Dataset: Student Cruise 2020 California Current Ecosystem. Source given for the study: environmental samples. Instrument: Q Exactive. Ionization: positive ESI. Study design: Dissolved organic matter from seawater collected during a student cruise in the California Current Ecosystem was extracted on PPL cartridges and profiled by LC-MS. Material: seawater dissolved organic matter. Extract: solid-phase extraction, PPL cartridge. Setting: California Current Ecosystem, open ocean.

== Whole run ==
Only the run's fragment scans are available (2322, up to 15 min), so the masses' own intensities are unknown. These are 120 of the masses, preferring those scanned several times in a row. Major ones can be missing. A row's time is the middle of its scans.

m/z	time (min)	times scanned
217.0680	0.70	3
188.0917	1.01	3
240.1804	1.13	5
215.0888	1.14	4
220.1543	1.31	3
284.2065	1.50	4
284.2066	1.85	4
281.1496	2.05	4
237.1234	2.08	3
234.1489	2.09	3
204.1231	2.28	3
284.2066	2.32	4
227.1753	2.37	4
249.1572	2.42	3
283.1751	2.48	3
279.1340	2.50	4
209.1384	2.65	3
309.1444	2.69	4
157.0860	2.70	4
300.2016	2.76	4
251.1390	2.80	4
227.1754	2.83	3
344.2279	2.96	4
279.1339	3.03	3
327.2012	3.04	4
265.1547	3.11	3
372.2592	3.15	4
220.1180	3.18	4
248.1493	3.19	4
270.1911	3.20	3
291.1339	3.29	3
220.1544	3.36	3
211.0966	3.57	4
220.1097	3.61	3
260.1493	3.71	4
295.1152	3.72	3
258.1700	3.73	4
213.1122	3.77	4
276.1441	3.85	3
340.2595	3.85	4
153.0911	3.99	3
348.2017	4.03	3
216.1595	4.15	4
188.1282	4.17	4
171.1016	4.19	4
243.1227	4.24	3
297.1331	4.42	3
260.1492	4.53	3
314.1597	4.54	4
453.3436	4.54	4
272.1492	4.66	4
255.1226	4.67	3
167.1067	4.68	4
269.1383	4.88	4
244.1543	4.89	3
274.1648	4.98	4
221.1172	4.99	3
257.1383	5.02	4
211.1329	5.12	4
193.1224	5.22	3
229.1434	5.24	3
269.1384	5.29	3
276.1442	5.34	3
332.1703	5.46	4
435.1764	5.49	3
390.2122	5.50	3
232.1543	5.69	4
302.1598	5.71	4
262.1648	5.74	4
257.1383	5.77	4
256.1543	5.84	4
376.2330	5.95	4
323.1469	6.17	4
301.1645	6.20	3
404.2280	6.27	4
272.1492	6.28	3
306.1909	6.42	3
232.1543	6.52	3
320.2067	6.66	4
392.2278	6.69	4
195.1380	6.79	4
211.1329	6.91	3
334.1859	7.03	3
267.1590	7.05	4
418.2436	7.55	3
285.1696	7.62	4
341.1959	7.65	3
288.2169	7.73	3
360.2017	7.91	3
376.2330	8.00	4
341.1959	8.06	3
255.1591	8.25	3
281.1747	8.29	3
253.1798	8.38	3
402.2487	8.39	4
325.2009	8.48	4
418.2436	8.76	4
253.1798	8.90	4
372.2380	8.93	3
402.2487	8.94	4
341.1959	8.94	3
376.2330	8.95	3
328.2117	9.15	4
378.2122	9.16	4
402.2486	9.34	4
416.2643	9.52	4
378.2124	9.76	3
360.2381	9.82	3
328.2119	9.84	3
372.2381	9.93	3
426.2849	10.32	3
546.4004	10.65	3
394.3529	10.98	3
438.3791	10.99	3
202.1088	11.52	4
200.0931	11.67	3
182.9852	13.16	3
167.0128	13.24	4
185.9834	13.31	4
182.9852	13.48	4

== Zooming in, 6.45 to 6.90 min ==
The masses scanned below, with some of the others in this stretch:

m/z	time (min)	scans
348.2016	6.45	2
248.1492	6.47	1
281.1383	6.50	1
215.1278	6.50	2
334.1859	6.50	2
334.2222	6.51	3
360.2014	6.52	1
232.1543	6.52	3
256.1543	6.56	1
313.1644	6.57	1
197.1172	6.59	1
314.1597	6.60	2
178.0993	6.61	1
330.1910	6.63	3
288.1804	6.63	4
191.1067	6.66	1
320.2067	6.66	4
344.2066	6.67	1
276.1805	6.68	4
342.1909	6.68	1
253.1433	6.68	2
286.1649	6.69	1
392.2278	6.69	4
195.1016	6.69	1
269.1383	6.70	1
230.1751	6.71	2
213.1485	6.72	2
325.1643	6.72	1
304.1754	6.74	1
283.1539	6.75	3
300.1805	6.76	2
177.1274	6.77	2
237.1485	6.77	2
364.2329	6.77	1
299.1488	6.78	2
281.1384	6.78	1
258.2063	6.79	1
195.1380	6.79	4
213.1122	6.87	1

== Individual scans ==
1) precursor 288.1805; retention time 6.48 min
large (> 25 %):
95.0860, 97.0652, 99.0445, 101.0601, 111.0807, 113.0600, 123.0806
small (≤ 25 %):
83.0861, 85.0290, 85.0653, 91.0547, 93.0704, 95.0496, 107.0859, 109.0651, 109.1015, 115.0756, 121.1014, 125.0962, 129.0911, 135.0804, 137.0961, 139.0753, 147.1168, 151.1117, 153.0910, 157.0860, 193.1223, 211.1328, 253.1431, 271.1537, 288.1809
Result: Composition C14H26NO5+; not identified further. Confidence 0.96.
Fragment ions:
288.1809 = C14H26NO5+ precursor
211.1328 = C12H19O3+ loss of C2H7NO2
193.1223 = C12H17O2+
157.0860 = C8H13O3+
153.0910 = C9H13O2+
151.1117 = C10H15O+
147.1168 = C11H15+
139.0753 = C8H11O2+
135.0804 = C9H11O+
129.0911 = C7H13O2+
125.0962 = C8H13O+
115.0756 = C6H11O2+
113.0600 = C6H9O2+
111.0807 = C7H11O+
109.1015 = C8H13+
109.0651 = C7H9O+
107.0859 = C8H11+
101.0601 = C5H9O2+
99.0445 = C5H7O2+
97.0652 = C6H9O+
95.0860 = C7H11+
95.0496 = C6H7O+
93.0704 = C7H9+
91.0547 = C7H7+
85.0653 = C5H9O+
85.0290 = C4H5O2+
83.0861 = C6H11+

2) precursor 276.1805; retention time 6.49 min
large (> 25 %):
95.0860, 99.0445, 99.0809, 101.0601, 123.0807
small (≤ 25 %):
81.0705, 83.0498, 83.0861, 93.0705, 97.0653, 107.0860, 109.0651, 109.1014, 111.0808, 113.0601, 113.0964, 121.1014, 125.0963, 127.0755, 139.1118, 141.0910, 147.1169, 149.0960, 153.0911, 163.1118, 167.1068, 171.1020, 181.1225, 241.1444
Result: Composition C13H26NO5+; not identified further. Confidence 0.99.
Fragment ions:
241.1444 = C13H21O4+ loss of H2O + NH3
181.1225 = C11H17O2+
171.1020 = C9H15O3+
167.1068 = C10H15O2+
163.1118 = C11H15O+
149.0960 = C10H13O+
147.1169 = C11H15+
141.0910 = C8H13O2+
139.1118 = C9H15O+
127.0755 = C7H11O2+
125.0963 = C8H13O+
113.0964 = C7H13O+
113.0601 = C6H9O2+
111.0808 = C7H11O+
109.1014 = C8H13+
109.0651 = C7H9O+
107.0860 = C8H11+
101.0601 = C5H9O2+
99.0809 = C6H11O+
99.0445 = C5H7O2+
97.0653 = C6H9O+
95.0860 = C7H11+
93.0705 = C7H9+
83.0861 = C6H11+
83.0498 = C5H7O+
81.0705 = C6H9+

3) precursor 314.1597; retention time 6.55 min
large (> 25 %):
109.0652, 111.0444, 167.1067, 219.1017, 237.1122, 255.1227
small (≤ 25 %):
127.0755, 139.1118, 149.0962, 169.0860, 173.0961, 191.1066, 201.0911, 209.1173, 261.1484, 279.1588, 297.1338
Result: Likely formula C15H20O6 ([M+NH4]+, ion C15H24NO6+). Confidence 0.99.
Fragment ions:
297.1338 = C15H21O6+ loss of NH3
255.1227 = C13H19O5+ loss of C2H5NO
237.1122 = C13H17O4+ loss of C2H7NO2
219.1017 = C13H15O3+
209.1173 = C12H17O3+
201.0911 = C13H13O2+
191.1066 = C12H15O2+
173.0961 = C12H13O+
169.0860 = C9H13O3+
167.1067 = C10H15O2+
149.0962 = C10H13O+
139.1118 = C9H15O+
127.0755 = C7H11O2+
111.0444 = C6H7O2+
109.0652 = C7H9O+

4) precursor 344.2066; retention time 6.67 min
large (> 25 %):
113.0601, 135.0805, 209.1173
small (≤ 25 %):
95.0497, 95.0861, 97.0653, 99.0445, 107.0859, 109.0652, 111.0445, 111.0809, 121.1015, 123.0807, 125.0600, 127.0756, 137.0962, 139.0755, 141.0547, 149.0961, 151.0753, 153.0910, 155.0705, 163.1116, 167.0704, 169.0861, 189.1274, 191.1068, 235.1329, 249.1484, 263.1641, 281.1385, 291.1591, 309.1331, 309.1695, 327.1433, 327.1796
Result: Likely formula C17H26O6 ([M+NH4]+, ion C17H30NO6+). Confidence 0.97.
Fragment ions:
281.1385 = C15H21O5+
263.1641 = C16H23O3+
235.1329 = C14H19O3+
209.1173 = C12H17O3+
189.1274 = C13H17O+
169.0861 = C9H13O3+
167.0704 = C9H11O3+
163.1116 = C11H15O+
155.0705 = C8H11O3+
153.0910 = C9H13O2+
151.0753 = C9H11O2+
149.0961 = C10H13O+
141.0547 = C7H9O3+
139.0755 = C8H11O2+
135.0805 = C9H11O+
127.0756 = C7H11O2+
125.0600 = C7H9O2+
113.0601 = C6H9O2+
111.0809 = C7H11O+
111.0445 = C6H7O2+
109.0652 = C7H9O+
107.0859 = C8H11+
99.0445 = C5H7O2+
97.0653 = C6H9O+
95.0861 = C7H11+
95.0497 = C6H7O+

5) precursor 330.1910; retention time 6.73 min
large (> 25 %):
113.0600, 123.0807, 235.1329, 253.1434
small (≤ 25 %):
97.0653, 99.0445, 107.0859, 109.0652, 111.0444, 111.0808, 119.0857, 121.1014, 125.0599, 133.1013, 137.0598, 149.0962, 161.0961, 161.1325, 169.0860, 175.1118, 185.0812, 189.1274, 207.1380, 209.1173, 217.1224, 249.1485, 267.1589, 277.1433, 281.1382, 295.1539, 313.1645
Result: Likely formula C16H24O6 ([M+NH4]+, ion C16H28NO6+). Confidence 0.95.
Fragment ions:
253.1434 = C14H21O4+ loss of C2H7NO2
249.1485 = C15H21O3+
235.1329 = C14H19O3+
217.1224 = C14H17O2+
209.1173 = C12H17O3+
207.1380 = C13H19O2+
189.1274 = C13H17O+
185.0812 = C9H13O4+
175.1118 = C12H15O+
169.0860 = C9H13O3+
161.1325 = C12H17+
161.0961 = C11H13O+
149.0962 = C10H13O+
137.0598 = C8H9O2+
133.1013 = C10H13+
125.0599 = C7H9O2+
119.0857 = C9H11+
113.0600 = C6H9O2+
111.0808 = C7H11O+
111.0444 = C6H7O2+
109.0652 = C7H9O+
107.0859 = C8H11+
99.0445 = C5H7O2+
97.0653 = C6H9O+

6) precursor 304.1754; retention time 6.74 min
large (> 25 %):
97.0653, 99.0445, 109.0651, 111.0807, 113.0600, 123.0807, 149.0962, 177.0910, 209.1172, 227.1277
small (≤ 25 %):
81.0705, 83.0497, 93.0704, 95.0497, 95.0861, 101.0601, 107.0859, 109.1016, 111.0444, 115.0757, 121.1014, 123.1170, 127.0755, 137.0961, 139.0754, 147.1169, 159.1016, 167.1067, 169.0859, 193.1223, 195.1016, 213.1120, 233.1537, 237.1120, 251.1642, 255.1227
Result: Likely formula C14H22O6 ([M+NH4]+, ion C14H26NO6+). Confidence 0.98.
Fragment ions:
255.1227 = C13H19O5+
237.1120 = C13H17O4+
227.1277 = C12H19O4+ loss of C2H7NO2
213.1120 = C11H17O4+ loss of C3H9NO2
209.1172 = C12H17O3+
195.1016 = C11H15O3+
193.1223 = C12H17O2+
177.0910 = C11H13O2+
169.0859 = C9H13O3+
167.1067 = C10H15O2+
159.1016 = C8H15O3+
149.0962 = C10H13O+
147.1169 = C11H15+
139.0754 = C8H11O2+
127.0755 = C7H11O2+
123.1170 = C9H15+
115.0757 = C6H11O2+
113.0600 = C6H9O2+
111.0807 = C7H11O+
111.0444 = C6H7O2+
109.1016 = C8H13+
109.0651 = C7H9O+
107.0859 = C8H11+
101.0601 = C5H9O2+
99.0445 = C5H7O2+
97.0653 = C6H9O+
95.0861 = C7H11+
95.0497 = C6H7O+
93.0704 = C7H9+
83.0497 = C5H7O+
81.0705 = C6H9+

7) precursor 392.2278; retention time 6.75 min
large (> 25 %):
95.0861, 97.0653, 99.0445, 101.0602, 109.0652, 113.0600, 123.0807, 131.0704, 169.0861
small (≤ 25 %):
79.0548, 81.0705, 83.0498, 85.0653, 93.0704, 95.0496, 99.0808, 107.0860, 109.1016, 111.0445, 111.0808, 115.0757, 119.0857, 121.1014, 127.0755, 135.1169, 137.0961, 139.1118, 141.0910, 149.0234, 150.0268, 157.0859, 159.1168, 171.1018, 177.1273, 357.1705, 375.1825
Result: Likely formula C18H30O8 ([M+NH4]+, ion C18H34NO8+). Confidence 0.94.
Ranked candidates for C18H30O8 [M+NH4]+:
CC(OCC1CO1)C(OCC1CO1)C(OCC1CO1)C(C)OCC1CO1, p=0.07
C(OCC(COCC1CO1)C(COCC1CO1)COCC1CO1)C1CO1, p=0.04
something else, p=0.89
Fragment ions:
177.1273 = C12H17O+
171.1018 = C9H15O3+
169.0861 = C9H13O3+
159.1168 = C12H15+
157.0859 = C8H13O3+
149.0234 = C8H5O3+
141.0910 = C8H13O2+
139.1118 = C9H15O+
135.1169 = C10H15+
131.0704 = C6H11O3+
127.0755 = C7H11O2+
119.0857 = C9H11+
115.0757 = C6H11O2+
113.0600 = C6H9O2+
111.0808 = C7H11O+
111.0445 = C6H7O2+
109.1016 = C8H13+
109.0652 = C7H9O+
107.0860 = C8H11+
101.0602 = C5H9O2+
99.0808 = C6H11O+
99.0445 = C5H7O2+
97.0653 = C6H9O+
95.0861 = C7H11+
95.0496 = C6H7O+
93.0704 = C7H9+
85.0653 = C5H9O+
83.0498 = C5H7O+
81.0705 = C6H9+
79.0548 = C6H7+

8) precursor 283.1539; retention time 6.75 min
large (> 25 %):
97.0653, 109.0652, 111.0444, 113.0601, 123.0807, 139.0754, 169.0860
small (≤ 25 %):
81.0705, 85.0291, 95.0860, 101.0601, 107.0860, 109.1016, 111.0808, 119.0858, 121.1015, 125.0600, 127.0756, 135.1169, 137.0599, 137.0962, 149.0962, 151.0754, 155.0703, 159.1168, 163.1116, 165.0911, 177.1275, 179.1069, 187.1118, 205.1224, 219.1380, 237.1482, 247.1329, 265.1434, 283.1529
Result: Composition C15H23O5+; not identified further. Confidence 1.00.
Fragment ions:
283.1529 = C15H23O5+ precursor
265.1434 = C15H21O4+ loss of H2O
247.1329 = C15H19O3+ loss of 2 H2O
219.1380 = C14H19O2+ loss of CH2O2 + H2O
205.1224 = C13H17O2+ loss of C2H6O3
187.1118 = C13H15O+
179.1069 = C11H15O2+
177.1275 = C12H17O+
169.0860 = C9H13O3+
165.0911 = C10H13O2+
163.1116 = C11H15O+
159.1168 = C12H15+
155.0703 = C8H11O3+
151.0754 = C9H11O2+
149.0962 = C10H13O+
139.0754 = C8H11O2+
137.0599 = C8H9O2+
135.1169 = C10H15+
127.0756 = C7H11O2+
125.0600 = C7H9O2+
119.0858 = C9H11+
113.0601 = C6H9O2+
111.0808 = C7H11O+
111.0444 = C6H7O2+
109.1016 = C8H13+
109.0652 = C7H9O+
107.0860 = C8H11+
101.0601 = C5H9O2+
97.0653 = C6H9O+
95.0860 = C7H11+
85.0291 = C4H5O2+
81.0705 = C6H9+

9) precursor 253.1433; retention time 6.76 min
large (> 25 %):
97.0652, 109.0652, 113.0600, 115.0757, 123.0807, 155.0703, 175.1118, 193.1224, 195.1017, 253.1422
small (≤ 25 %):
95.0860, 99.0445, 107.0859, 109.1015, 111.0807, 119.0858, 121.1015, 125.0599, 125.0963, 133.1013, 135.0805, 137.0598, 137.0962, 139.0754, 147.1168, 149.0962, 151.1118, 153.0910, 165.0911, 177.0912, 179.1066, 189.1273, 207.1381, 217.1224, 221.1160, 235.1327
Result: Composition C14H21O4+; not identified further. Confidence 0.99.
Fragment ions:
253.1422 = C14H21O4+ precursor
235.1327 = C14H19O3+ loss of H2O
217.1224 = C14H17O2+ loss of 2 H2O
207.1381 = C13H19O2+ loss of CH2O2
195.1017 = C11H15O3+ loss of C3H6O
193.1224 = C12H17O2+ loss of C2H4O2
189.1273 = C13H17O+ loss of CH2O2 + H2O
179.1066 = C11H15O2+ loss of C3H6O2
177.0912 = C11H13O2+ loss of C3H8O2
175.1118 = C12H15O+ loss of C2H6O3
165.0911 = C10H13O2+ loss of C4H8O2
155.0703 = C8H11O3+ loss of C6H10O
153.0910 = C9H13O2+
151.1118 = C10H15O+
149.0962 = C10H13O+
147.1168 = C11H15+
139.0754 = C8H11O2+
137.0598 = C8H9O2+
135.0805 = C9H11O+
133.1013 = C10H13+
125.0963 = C8H13O+
125.0599 = C7H9O2+
119.0858 = C9H11+
115.0757 = C6H11O2+
113.0600 = C6H9O2+
111.0807 = C7H11O+
109.1015 = C8H13+
109.0652 = C7H9O+
107.0859 = C8H11+
99.0445 = C5H7O2+
97.0652 = C6H9O+
95.0860 = C7H11+

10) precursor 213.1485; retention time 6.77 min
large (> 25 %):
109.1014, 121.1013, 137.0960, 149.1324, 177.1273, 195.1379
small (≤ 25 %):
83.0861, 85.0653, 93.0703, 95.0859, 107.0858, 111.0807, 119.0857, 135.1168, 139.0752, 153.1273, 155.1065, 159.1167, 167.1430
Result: Likely formula C12H20O3 ([M+H]+, ion C12H21O3+). Confidence 0.94.
Fragment ions:
195.1379 = C12H19O2+ loss of H2O
177.1273 = C12H17O+ loss of 2 H2O
167.1430 = C11H19O+ loss of CH2O2
159.1167 = C12H15+ loss of 3 H2O
155.1065 = C9H15O2+ loss of C3H6O
153.1273 = C10H17O+ loss of C2H4O2
149.1324 = C11H17+ loss of CH2O2 + H2O
139.0752 = C8H11O2+ loss of C4H10O
135.1168 = C10H15+ loss of C2H6O3
119.0857 = C9H11+
111.0807 = C7H11O+
109.1014 = C8H13+
107.0858 = C8H11+
95.0859 = C7H11+
93.0703 = C7H9+
85.0653 = C5H9O+
83.0861 = C6H11+

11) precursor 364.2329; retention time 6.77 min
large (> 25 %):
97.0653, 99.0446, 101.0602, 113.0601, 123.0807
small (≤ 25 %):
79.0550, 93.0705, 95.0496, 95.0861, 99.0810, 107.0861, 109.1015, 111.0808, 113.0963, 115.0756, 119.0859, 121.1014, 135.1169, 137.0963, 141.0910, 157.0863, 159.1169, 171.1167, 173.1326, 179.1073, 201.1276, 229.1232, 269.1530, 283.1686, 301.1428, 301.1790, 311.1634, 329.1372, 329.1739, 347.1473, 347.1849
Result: Likely formula C17H30O7 ([M+NH4]+, ion C17H34NO7+). Confidence 0.96.
Fragment ions:
201.1276 = C14H17O+
179.1073 = C11H15O2+
173.1326 = C13H17+
171.1167 = C13H15+
159.1169 = C12H15+
157.0863 = C8H13O3+
141.0910 = C8H13O2+
135.1169 = C10H15+
119.0859 = C9H11+
115.0756 = C6H11O2+
113.0963 = C7H13O+
113.0601 = C6H9O2+
111.0808 = C7H11O+
109.1015 = C8H13+
107.0861 = C8H11+
101.0602 = C5H9O2+
99.0810 = C6H11O+
99.0446 = C5H7O2+
97.0653 = C6H9O+
95.0861 = C7H11+
95.0496 = C6H7O+
93.0705 = C7H9+
79.0550 = C6H7+

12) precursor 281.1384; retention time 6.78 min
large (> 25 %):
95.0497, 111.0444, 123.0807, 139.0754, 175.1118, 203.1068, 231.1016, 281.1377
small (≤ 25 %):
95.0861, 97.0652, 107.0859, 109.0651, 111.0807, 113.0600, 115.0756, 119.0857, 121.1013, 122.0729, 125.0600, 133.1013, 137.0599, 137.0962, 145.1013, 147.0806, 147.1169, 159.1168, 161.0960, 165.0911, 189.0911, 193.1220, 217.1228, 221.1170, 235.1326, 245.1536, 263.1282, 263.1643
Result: Composition C15H21O5+; not identified further. This ion alone may not settle the call. Confidence 0.95.
Fragment ions:
281.1377 = C15H21O5+ precursor
263.1282 = C15H19O4+ loss of H2O
231.1016 = C14H15O3+
217.1228 = C14H17O2+ loss of CH2O2 + H2O
203.1068 = C13H15O2+ loss of C2H6O3
189.0911 = C12H13O2+ loss of C3H8O3
175.1118 = C12H15O+
165.0911 = C10H13O2+
161.0960 = C11H13O+
159.1168 = C12H15+
147.1169 = C11H15+
147.0806 = C10H11O+
145.1013 = C11H13+
139.0754 = C8H11O2+
137.0599 = C8H9O2+
133.1013 = C10H13+
125.0600 = C7H9O2+
122.0729 = C8H10O+•
119.0857 = C9H11+
115.0756 = C6H11O2+
113.0600 = C6H9O2+
111.0807 = C7H11O+
111.0444 = C6H7O2+
109.0651 = C7H9O+
107.0859 = C8H11+
97.0652 = C6H9O+
95.0861 = C7H11+
95.0497 = C6H7O+

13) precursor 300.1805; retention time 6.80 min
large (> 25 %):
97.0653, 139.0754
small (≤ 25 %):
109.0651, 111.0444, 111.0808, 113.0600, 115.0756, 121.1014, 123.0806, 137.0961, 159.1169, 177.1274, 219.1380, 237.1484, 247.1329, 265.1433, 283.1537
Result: Likely formula C15H22O5 ([M+NH4]+, ion C15H26NO5+). Confidence 0.99.
Fragment ions:
247.1329 = C15H19O3+ loss of 2 H2O + NH3
237.1484 = C14H21O3+ loss of CH5NO2
219.1380 = C14H19O2+
177.1274 = C12H17O+
159.1169 = C12H15+
139.0754 = C8H11O2+
115.0756 = C6H11O2+
113.0600 = C6H9O2+
111.0808 = C7H11O+
111.0444 = C6H7O2+
109.0651 = C7H9O+
97.0653 = C6H9O+

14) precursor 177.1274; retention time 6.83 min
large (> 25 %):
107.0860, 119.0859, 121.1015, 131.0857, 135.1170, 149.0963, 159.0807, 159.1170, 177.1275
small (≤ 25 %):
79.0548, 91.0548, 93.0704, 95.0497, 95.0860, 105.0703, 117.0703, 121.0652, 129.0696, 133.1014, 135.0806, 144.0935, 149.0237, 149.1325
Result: Appears at about the same time as scan 10, and the two masses fit one molecule, C12H20O3, as [M+H]+ there and [M+H-2H2O]+ here. The ion is then C12H17O+.
Fragment ions:
177.1275 = C12H17O+ precursor
159.1170 = C12H15+ loss of H2O
149.1325 = C11H17+ loss of CO
149.0963 = C10H13O+ loss of C2H4
144.0935 = C11H12+•
135.1170 = C10H15+ loss of C2H2O
135.0806 = C9H11O+ loss of C3H6
133.1014 = C10H13+ loss of C2H4O
131.0857 = C10H11+ loss of C2H6O
129.0696 = C10H9+
121.0652 = C8H9O+ loss of C4H8
119.0859 = C9H11+ loss of C3H6O
117.0703 = C9H9+ loss of C3H8O
107.0860 = C8H11+ loss of C4H6O
105.0703 = C8H9+ loss of C4H8O
95.0860 = C7H11+ loss of C5H6O
95.0497 = C6H7O+ loss of C6H10
93.0704 = C7H9+ loss of C5H8O
91.0548 = C7H7+ loss of C5H10O
79.0548 = C6H7+ loss of C6H10O

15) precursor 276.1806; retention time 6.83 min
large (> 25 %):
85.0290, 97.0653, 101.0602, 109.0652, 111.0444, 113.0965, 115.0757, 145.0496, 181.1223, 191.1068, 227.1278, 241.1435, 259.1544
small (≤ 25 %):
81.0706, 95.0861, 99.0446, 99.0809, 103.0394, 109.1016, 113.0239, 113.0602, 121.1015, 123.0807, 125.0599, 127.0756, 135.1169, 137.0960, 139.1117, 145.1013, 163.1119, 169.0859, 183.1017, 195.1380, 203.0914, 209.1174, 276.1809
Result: Likely formula C13H22O5 ([M+NH4]+, ion C13H26NO5+). Confidence 0.98.
Fragment ions:
276.1809 = C13H26NO5+ precursor
259.1544 = C13H23O5+ loss of NH3
241.1435 = C13H21O4+ loss of H2O + NH3
227.1278 = C12H19O4+
209.1174 = C12H17O3+
203.0914 = C9H15O5+ loss of C4H11N
195.1380 = C12H19O2+
191.1068 = C12H15O2+
183.1017 = C10H15O3+
181.1223 = C11H17O2+
163.1119 = C11H15O+
145.1013 = C11H13+
145.0496 = C6H9O4+
139.1117 = C9H15O+
135.1169 = C10H15+
127.0756 = C7H11O2+
125.0599 = C7H9O2+
115.0757 = C6H11O2+
113.0965 = C7H13O+
113.0602 = C6H9O2+
113.0239 = C5H5O3+
111.0444 = C6H7O2+
109.1016 = C8H13+
109.0652 = C7H9O+
103.0394 = C4H7O3+
101.0602 = C5H9O2+
99.0809 = C6H11O+
99.0446 = C5H7O2+
97.0653 = C6H9O+
95.0861 = C7H11+
85.0290 = C4H5O2+
81.0706 = C6H9+

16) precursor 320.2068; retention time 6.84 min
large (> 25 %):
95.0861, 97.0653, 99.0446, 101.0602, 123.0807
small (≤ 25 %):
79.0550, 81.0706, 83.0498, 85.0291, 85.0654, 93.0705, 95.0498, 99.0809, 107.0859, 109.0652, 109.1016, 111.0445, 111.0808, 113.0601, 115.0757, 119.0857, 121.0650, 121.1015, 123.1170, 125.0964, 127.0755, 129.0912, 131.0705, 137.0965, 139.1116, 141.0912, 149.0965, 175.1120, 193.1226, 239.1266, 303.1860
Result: Likely formula C15H26O6 ([M+NH4]+, ion C15H30NO6+). Confidence 0.90.
Ranked candidates for C15H26O6 [M+NH4]+:
CC1(C)OCC(C2OC(C)(C)OC2C2COC(C)(C)O2)O1, p=0.22
CC1(C)OCC(C2OC(C)(C)OC3COC(C)(C)OC32)O1, p=0.04
something else, p=0.74
Fragment ions:
193.1226 = C12H17O2+
175.1120 = C12H15O+
149.0965 = C10H13O+
141.0912 = C8H13O2+
139.1116 = C9H15O+
131.0705 = C6H11O3+
129.0912 = C7H13O2+
127.0755 = C7H11O2+
125.0964 = C8H13O+
123.1170 = C9H15+
121.0650 = C8H9O+
119.0857 = C9H11+
115.0757 = C6H11O2+
113.0601 = C6H9O2+
111.0808 = C7H11O+
111.0445 = C6H7O2+
109.1016 = C8H13+
109.0652 = C7H9O+
107.0859 = C8H11+
101.0602 = C5H9O2+
99.0809 = C6H11O+
99.0446 = C5H7O2+
97.0653 = C6H9O+
95.0861 = C7H11+
95.0498 = C6H7O+
93.0705 = C7H9+
85.0654 = C5H9O+
85.0291 = C4H5O2+
83.0498 = C5H7O+
81.0706 = C6H9+
79.0550 = C6H7+

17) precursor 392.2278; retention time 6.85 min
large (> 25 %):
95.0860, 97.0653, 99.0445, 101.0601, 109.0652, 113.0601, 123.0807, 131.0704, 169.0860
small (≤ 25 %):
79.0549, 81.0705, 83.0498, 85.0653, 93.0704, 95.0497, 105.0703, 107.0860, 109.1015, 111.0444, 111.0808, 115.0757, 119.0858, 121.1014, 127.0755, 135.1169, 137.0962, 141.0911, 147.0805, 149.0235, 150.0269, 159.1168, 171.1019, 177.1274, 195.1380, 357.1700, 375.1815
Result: Likely formula C18H30O8 ([M+NH4]+, ion C18H34NO8+). Confidence 0.94.
Ranked candidates for C18H30O8 [M+NH4]+:
CC(OCC1CO1)C(OCC1CO1)C(OCC1CO1)C(C)OCC1CO1, p=0.07
C(OCC(COCC1CO1)C(COCC1CO1)COCC1CO1)C1CO1, p=0.04
something else, p=0.89
Fragment ions:
195.1380 = C12H19O2+
177.1274 = C12H17O+
171.1019 = C9H15O3+
169.0860 = C9H13O3+
159.1168 = C12H15+
149.0235 = C8H5O3+
147.0805 = C10H11O+
141.0911 = C8H13O2+
135.1169 = C10H15+
131.0704 = C6H11O3+
127.0755 = C7H11O2+
119.0858 = C9H11+
115.0757 = C6H11O2+
113.0601 = C6H9O2+
111.0808 = C7H11O+
111.0444 = C6H7O2+
109.1015 = C8H13+
109.0652 = C7H9O+
107.0860 = C8H11+
105.0703 = C8H9+
101.0601 = C5H9O2+
99.0445 = C5H7O2+
97.0653 = C6H9O+
95.0860 = C7H11+
95.0497 = C6H7O+
93.0704 = C7H9+
85.0653 = C5H9O+
83.0498 = C5H7O+
81.0705 = C6H9+
79.0549 = C6H7+

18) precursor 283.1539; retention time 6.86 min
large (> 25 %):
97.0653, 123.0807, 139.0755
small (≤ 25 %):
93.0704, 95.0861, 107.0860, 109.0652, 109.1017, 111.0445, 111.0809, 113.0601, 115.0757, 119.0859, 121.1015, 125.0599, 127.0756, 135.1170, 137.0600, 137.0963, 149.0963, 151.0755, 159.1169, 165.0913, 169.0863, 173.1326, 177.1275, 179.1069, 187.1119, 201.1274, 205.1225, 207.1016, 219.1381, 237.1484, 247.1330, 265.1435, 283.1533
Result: Composition C15H23O5+; not identified further. Confidence 1.00.
Fragment ions:
283.1533 = C15H23O5+ precursor
265.1435 = C15H21O4+ loss of H2O
247.1330 = C15H19O3+ loss of 2 H2O
237.1484 = C14H21O3+ loss of CH2O2
219.1381 = C14H19O2+ loss of CH2O2 + H2O
207.1016 = C12H15O3+ loss of C3H8O2
205.1225 = C13H17O2+ loss of C2H6O3
201.1274 = C14H17O+
187.1119 = C13H15O+
179.1069 = C11H15O2+
177.1275 = C12H17O+
173.1326 = C13H17+
169.0863 = C9H13O3+
165.0913 = C10H13O2+
159.1169 = C12H15+
151.0755 = C9H11O2+
149.0963 = C10H13O+
139.0755 = C8H11O2+
137.0600 = C8H9O2+
135.1170 = C10H15+
127.0756 = C7H11O2+
125.0599 = C7H9O2+
119.0859 = C9H11+
115.0757 = C6H11O2+
113.0601 = C6H9O2+
111.0809 = C7H11O+
111.0445 = C6H7O2+
109.1017 = C8H13+
109.0652 = C7H9O+
107.0860 = C8H11+
97.0653 = C6H9O+
95.0861 = C7H11+
93.0704 = C7H9+

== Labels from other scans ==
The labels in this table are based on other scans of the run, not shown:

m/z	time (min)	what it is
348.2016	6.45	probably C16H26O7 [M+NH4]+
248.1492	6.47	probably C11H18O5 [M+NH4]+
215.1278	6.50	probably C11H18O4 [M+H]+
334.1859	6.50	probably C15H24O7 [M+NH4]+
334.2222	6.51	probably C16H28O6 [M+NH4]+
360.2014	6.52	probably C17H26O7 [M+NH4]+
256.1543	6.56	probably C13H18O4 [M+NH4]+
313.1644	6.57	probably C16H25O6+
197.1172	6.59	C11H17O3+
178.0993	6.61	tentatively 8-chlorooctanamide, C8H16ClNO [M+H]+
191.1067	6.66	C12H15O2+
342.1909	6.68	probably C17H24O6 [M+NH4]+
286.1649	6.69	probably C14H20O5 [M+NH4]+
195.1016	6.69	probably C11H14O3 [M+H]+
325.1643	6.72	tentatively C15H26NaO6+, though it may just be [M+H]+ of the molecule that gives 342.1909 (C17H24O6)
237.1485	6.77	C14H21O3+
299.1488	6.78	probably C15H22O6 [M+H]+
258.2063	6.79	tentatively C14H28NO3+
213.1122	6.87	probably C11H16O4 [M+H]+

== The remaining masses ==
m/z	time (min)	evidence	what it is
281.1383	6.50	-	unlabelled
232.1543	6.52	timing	probably [M+NH4]+ of the molecule that gives 215.1278 (C11H18O4)
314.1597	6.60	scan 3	probably C15H20O6 [M+NH4]+
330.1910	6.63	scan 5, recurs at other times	probably C16H24O6 [M+NH4]+ (perhaps background, or a peak's tail)
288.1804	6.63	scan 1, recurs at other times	C14H26NO5+ (perhaps background, or a peak's tail)
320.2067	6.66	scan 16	probably C15H26O6 [M+NH4]+
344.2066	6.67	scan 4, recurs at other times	probably C17H26O6 [M+NH4]+ (perhaps background, or a peak's tail)
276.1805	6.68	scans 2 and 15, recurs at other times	probably C13H22O5 [M+NH4]+ (perhaps background, or a peak's tail)
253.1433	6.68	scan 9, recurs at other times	C14H21O4+ (perhaps background, or a peak's tail)
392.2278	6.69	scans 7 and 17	probably C18H30O8 [M+NH4]+
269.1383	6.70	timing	probably [M+H]+ of the molecule that gives 286.1649 (C14H20O5)
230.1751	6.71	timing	probably [M+NH4]+ of the molecule that gives 213.1485 (C12H20O3)
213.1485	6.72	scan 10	probably C12H20O3 [M+H]+
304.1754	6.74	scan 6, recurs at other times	probably C14H22O6 [M+NH4]+ (perhaps background, or a peak's tail)
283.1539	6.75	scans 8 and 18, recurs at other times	C15H23O5+ (perhaps background, or a peak's tail)
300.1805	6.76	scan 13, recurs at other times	probably C15H22O5 [M+NH4]+ (perhaps background, or a peak's tail)
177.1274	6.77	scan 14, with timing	probably [M+H-2H2O]+ of the molecule that gives 213.1485 (C12H20O3)
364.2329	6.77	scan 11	probably C17H30O7 [M+NH4]+
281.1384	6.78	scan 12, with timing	probably [M+H-H2O]+ of the molecule that gives 299.1488 (C15H22O6)
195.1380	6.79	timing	probably [M+H-H2O]+ of the molecule that gives 213.1485 (C12H20O3)

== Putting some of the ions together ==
- At 6.50 min, 2 masses probably come from one molecule, C11H18O4: 215.1278 [M+H]+ and 232.1543 [M+NH4]+.
- At 6.69 min, 2 masses probably come from one molecule, C14H20O5: 286.1649 [M+NH4]+ and 269.1383 [M+H]+.
- At 6.72 min, 4 masses probably come from one molecule, C12H20O3: 213.1485 [M+H]+, 230.1751 [M+NH4]+, 195.1380 [M+H-H2O]+ and 177.1274 [M+H-2H2O]+.
- At 6.78 min, 2 masses probably come from one molecule, C15H22O6: 299.1488 [M+H]+ and 281.1384 [M+H-H2O]+.